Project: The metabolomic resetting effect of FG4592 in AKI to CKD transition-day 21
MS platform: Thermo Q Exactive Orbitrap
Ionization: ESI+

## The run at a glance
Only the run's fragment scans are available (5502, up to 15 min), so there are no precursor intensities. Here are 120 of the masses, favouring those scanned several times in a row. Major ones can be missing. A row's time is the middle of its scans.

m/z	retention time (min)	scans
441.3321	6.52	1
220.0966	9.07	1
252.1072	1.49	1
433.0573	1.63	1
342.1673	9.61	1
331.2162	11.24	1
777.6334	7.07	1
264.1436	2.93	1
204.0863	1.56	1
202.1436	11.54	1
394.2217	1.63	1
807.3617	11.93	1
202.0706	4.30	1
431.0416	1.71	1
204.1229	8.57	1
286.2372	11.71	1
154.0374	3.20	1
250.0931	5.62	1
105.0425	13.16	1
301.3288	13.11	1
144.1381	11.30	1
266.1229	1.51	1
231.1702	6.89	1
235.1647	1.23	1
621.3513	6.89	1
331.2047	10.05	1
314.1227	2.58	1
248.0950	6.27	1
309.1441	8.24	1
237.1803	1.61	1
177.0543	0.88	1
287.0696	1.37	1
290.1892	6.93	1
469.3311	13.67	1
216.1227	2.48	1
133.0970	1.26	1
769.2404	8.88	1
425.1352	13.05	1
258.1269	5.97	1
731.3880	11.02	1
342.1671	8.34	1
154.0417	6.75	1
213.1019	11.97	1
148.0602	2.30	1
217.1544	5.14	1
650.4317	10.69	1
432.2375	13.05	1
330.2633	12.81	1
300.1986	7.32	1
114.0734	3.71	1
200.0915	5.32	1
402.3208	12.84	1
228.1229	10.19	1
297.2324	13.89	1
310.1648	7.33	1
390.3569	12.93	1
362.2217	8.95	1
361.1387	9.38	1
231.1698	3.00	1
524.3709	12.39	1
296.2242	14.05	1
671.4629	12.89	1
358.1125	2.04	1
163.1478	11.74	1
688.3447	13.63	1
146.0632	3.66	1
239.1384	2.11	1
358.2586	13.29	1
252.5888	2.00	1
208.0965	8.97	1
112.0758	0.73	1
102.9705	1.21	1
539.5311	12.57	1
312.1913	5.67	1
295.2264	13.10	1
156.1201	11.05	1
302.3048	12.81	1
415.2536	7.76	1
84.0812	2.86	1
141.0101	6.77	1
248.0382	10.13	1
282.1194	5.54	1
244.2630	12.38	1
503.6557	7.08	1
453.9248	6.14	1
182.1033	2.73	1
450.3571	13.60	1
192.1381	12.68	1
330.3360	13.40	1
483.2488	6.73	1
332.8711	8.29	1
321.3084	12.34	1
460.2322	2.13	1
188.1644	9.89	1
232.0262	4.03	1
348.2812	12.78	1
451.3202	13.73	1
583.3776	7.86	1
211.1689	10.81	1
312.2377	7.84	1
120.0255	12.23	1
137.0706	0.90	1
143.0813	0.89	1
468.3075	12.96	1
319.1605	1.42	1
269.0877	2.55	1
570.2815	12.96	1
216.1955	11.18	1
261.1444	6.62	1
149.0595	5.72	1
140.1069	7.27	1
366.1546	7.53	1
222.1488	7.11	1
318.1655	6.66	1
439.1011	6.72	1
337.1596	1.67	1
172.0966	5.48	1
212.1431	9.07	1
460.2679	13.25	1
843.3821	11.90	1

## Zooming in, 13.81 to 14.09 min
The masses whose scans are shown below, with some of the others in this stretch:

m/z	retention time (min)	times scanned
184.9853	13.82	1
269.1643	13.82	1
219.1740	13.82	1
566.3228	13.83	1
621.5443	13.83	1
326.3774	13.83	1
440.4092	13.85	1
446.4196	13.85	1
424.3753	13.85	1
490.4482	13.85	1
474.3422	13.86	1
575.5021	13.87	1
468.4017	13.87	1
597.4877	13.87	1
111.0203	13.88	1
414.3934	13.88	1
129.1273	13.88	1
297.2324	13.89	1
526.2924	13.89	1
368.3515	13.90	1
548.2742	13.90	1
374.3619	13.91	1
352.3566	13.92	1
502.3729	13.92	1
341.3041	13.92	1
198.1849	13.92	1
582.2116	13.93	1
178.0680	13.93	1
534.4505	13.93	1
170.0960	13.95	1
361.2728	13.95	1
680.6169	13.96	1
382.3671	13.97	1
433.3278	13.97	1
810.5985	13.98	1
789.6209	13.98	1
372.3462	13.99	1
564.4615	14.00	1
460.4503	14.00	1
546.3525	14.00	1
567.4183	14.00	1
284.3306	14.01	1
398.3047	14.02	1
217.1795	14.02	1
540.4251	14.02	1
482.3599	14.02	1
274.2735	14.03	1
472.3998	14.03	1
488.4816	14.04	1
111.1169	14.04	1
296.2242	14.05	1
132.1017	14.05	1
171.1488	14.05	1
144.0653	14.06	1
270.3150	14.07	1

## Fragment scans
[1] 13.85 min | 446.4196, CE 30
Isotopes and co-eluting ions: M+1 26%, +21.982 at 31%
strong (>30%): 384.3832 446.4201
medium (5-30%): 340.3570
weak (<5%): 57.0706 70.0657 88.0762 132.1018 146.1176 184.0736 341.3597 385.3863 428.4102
Likely CCCCCCCCCCCCCCCCCCN(CCOCCO)CCOCCO or a close isomer (C26H55NO4, [M+H]+). Estimated probability 0.71.
Peaks: 446.4201: precursor; 428.4102: C26H54NO3+ loss of H2O; 384.3832: C24H50NO2+ loss of C2H6O2; 340.3570: C22H46NO+

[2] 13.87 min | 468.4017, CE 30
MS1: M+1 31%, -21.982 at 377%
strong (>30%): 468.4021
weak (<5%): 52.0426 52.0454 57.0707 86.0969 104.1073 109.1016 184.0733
Elutes with scan 1, and the two masses fit one molecule, C26H55NO4, as [M+H]+ there and [M+Na]+ here. Without that clue: Small ions: 109.1016 C8H13+, 104.1073 C5H14NO+, 86.0969 C5H12N+. Possible markers: 104.1073 (choline). No formula scored well. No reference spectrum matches.

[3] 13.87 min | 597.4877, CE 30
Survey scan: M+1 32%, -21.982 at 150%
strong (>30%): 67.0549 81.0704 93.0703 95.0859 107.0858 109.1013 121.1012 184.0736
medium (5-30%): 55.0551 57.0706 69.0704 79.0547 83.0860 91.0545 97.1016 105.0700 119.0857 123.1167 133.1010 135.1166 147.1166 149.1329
Small ions: 149.1329 C11H17+, 147.1166 C11H15+, 135.1166 C10H15+, 133.1010 C10H13+, 123.1167 C9H15+, 121.1012 C9H13+, 119.0857 C9H11+, 109.1013 C8H13+, 107.0858 C8H11+, 105.0700 C8H9+, 97.1016 C7H13+, 95.0859 C7H11+, 93.0703 C7H9+, 91.0545 C7H7+, 83.0860 C6H11+, 81.0704 C6H9+, 79.0547 C6H7+, 69.0704 C5H9+, 67.0549 C5H7+, 57.0706 C4H9+. Possible markers: 91.0545 (benzyl or tropylium). No formula scored well. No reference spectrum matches.

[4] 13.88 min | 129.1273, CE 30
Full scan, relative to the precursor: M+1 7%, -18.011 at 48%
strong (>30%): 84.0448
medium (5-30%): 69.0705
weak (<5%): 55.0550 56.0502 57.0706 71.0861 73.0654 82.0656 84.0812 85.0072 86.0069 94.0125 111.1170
Composition C8H17O+; not identified further. This ion alone may not settle the call. Much of the strong signal is not assigned to this ion.

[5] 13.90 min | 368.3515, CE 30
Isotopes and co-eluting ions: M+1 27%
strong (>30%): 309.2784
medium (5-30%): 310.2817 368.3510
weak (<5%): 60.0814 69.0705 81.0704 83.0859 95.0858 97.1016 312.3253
A weak lead: FA 18:1 ester of choline, C23H46NO2, [M]+. Estimated probability 0.65.
Peaks: 368.3510: precursor; 309.2784: C20H37O2+ loss of C3H9N

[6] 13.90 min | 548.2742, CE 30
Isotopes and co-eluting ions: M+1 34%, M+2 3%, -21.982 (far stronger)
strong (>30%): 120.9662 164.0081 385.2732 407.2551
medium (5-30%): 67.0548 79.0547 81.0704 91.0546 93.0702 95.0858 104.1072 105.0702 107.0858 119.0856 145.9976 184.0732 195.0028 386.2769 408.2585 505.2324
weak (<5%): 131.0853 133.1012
Composition C27H44NNaO7P+; not identified further.

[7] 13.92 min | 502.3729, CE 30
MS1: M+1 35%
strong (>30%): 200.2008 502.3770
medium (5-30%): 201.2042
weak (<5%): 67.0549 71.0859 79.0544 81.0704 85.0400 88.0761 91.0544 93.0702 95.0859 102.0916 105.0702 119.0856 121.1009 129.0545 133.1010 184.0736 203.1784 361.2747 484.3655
Ion formula probably C27H52NO7+. The call may need more than this one scan. Estimated probability 0.64.
Peaks: 502.3770: precursor; 200.2008: C12H26NO+

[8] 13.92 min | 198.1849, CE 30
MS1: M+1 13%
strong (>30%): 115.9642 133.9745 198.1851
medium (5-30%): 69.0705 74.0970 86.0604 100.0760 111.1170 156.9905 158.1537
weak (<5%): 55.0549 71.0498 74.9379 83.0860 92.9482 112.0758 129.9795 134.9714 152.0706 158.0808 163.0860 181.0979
Ion formula probably C12H24NO+.

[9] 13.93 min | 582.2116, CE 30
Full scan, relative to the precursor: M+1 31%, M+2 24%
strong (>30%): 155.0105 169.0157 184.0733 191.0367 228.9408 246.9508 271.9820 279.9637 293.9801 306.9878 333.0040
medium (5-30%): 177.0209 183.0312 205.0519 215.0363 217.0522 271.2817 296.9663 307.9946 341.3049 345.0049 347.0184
No formula scored well. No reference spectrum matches.

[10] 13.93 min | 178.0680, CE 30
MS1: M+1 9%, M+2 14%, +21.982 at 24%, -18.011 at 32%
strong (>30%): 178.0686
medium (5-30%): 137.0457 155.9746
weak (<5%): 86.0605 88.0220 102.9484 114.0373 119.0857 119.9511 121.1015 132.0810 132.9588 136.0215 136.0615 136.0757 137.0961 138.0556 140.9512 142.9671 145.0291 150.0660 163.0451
Small ions: 132.0810 C9H10N+, 119.0857 C9H11+. No formula scored well. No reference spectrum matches.

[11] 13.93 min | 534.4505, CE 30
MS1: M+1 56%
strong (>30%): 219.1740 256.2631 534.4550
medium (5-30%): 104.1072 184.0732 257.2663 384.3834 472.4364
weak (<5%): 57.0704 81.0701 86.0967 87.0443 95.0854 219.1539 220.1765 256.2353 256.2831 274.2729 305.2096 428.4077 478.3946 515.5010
Ion formula probably C33H60NO4+. Estimated probability 0.52.
Peaks: 534.4550: precursor; 384.3834: C24H50NO2+; 256.2631: C16H34NO+; 219.1740: C15H23O+; 104.1072: C5H14NO+; 87.0443: C4H7O2+
Structure candidates for C33H59NO4 [M+H]+, most likely first: 0.13 CCCCCCCCCCCCN(CCO)CCOC(=O)CCc1cc(C(C)(C)C)c(O)c(C(C)(C)C)c1 (in silico); 0.87 none of these

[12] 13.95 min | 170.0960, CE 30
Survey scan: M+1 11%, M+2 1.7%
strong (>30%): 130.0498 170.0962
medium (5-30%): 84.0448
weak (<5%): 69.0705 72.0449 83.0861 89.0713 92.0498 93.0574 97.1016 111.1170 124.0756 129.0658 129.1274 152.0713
Ion formula probably C12H12N+.

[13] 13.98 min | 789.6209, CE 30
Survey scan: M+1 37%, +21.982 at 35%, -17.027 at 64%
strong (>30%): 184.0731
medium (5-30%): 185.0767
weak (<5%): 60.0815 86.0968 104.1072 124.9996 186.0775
Probably PC 36:1, C44H86NO8P, as [M+H]+. What was isolated is the M+1 isotope of that ion. Estimated probability 0.75.

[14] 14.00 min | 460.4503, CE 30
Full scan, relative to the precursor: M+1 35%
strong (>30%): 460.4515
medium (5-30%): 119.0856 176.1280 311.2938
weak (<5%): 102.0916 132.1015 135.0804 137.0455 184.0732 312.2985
Small ions: 135.0804 C9H11O+, 119.0856 C9H11+, 102.0916 C5H12NO+. No formula scored well. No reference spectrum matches.

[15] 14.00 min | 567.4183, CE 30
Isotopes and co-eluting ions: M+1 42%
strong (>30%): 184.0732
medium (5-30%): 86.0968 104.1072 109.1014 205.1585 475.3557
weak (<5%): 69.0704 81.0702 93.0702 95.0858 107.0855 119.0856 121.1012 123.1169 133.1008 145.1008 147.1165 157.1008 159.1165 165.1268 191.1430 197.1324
Small ions: 109.1014 C8H13+, 104.1072 C5H14NO+, 86.0968 C5H12N+. Formula candidates: C32H59N2O4S+ 0.20. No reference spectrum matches.

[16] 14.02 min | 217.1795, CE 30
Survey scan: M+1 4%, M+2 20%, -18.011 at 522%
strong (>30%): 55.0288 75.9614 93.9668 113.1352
Ion formula probably C12H25O3+. Much of the strong signal is not assigned to this ion.

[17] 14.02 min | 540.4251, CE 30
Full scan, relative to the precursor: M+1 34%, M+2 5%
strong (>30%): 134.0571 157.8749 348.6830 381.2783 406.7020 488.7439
Composition C31H58NO6+; not identified further. This scan alone may not settle the call. Much of the strong signal is not assigned to this ion.

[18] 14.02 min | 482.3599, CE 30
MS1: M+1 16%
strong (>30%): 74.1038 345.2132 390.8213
Composition C24H53NO6P+; not identified further. This scan alone may not settle the call. Much of the strong signal is not assigned to this ion.

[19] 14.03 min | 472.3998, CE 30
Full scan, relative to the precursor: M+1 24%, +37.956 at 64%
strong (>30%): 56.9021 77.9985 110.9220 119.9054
Composition C27H54NO5+; not identified further. This scan alone may not settle the call. Much of the strong signal is not assigned to this ion.

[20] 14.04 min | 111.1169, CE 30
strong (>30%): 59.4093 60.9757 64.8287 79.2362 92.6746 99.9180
Composition C8H15+; not identified further. This scan alone may not settle the call. Much of the strong signal is not assigned to this ion.

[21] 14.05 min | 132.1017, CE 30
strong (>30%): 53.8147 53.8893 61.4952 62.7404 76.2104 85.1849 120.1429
Composition C6H14NO2+; not identified further. This scan alone may not settle the call. Much of the strong signal is not assigned to this ion.

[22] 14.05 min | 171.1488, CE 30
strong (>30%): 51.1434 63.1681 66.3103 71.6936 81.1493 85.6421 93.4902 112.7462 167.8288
Ion formula probably C9H19N2O+. This scan alone may not settle the call. Much of the strong signal is not assigned to this ion.

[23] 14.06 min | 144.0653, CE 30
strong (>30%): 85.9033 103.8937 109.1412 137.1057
Composition C6H10NO3+; not identified further. Much of the strong signal is not assigned to this ion.

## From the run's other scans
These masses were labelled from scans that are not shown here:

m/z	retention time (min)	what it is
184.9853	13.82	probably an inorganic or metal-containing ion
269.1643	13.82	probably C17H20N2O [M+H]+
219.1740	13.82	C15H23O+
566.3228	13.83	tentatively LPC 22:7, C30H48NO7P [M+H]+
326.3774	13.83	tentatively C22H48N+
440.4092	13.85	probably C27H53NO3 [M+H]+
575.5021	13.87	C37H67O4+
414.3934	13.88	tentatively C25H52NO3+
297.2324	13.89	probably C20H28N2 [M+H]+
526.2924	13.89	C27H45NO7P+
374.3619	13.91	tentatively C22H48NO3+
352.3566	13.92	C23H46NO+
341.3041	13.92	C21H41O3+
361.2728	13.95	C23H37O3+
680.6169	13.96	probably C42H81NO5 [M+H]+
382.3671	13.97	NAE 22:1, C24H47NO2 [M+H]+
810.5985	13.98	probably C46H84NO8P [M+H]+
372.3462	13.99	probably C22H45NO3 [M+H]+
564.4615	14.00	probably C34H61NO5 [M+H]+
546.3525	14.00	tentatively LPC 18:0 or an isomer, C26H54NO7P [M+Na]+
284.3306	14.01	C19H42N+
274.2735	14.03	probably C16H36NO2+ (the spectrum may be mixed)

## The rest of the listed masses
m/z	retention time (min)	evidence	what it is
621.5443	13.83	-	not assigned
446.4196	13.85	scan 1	likely CCCCCCCCCCCCCCCCCCN(CCOCCO)CCOCCO or an isomer, C26H55NO4 [M+H]+, usually a lab contaminant
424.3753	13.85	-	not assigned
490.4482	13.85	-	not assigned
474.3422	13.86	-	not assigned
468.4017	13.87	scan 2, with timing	probably [M+Na]+ of the molecule that gives 446.4196 (likely CCCCCCCCCCCCCCCCCCN(CCOCCO)CCOCCO or an isomer), usually a lab contaminant
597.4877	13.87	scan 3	not assigned
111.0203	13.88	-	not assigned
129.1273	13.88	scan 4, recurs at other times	probably C8H17O+ (the spectrum may be mixed) (perhaps background, or a peak's tail)
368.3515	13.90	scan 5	tentatively FA 18:1 ester of choline, C23H46NO2 [M]+
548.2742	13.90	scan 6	probably C27H44NNaO7P+
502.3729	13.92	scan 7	tentatively C27H52NO7+
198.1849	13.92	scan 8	tentatively C12H24NO+
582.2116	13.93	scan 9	not assigned
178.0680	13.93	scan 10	not assigned
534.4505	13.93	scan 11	tentatively C33H60NO4+
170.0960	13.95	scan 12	tentatively C12H12N+
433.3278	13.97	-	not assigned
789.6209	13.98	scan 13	perhaps an isotope peak of C44H87NO8P+
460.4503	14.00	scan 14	not assigned
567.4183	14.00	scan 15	not assigned
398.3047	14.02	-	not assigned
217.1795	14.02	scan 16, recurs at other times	tentatively C12H25O3+ (the spectrum may be mixed) (perhaps background, or a peak's tail)
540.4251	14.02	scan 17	probably C31H58NO6+ (the spectrum may be mixed)
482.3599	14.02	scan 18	probably C24H53NO6P+ (the spectrum may be mixed)
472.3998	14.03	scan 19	probably C27H54NO5+ (the spectrum may be mixed)
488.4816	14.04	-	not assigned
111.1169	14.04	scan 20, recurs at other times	probably C8H15+ (the spectrum may be mixed) (perhaps background, or a peak's tail)
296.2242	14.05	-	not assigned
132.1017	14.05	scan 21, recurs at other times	probably C6H14NO2+ (the spectrum may be mixed) (perhaps background, or a peak's tail)
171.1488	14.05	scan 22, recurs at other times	tentatively C9H19N2O+ (the spectrum may be mixed) (perhaps background, or a peak's tail)
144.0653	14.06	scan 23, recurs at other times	probably C6H10NO3+ (the spectrum may be mixed) (perhaps background, or a peak's tail)
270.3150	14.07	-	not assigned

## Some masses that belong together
- At 13.85 min, 2 masses probably come from one molecule, likely CCCCCCCCCCCCCCCCCCN(CCOCCO)CCOCCO or an isomer (C26H55NO4), usually a lab contaminant: 446.4196 [M+H]+ and 468.4017 [M+Na]+.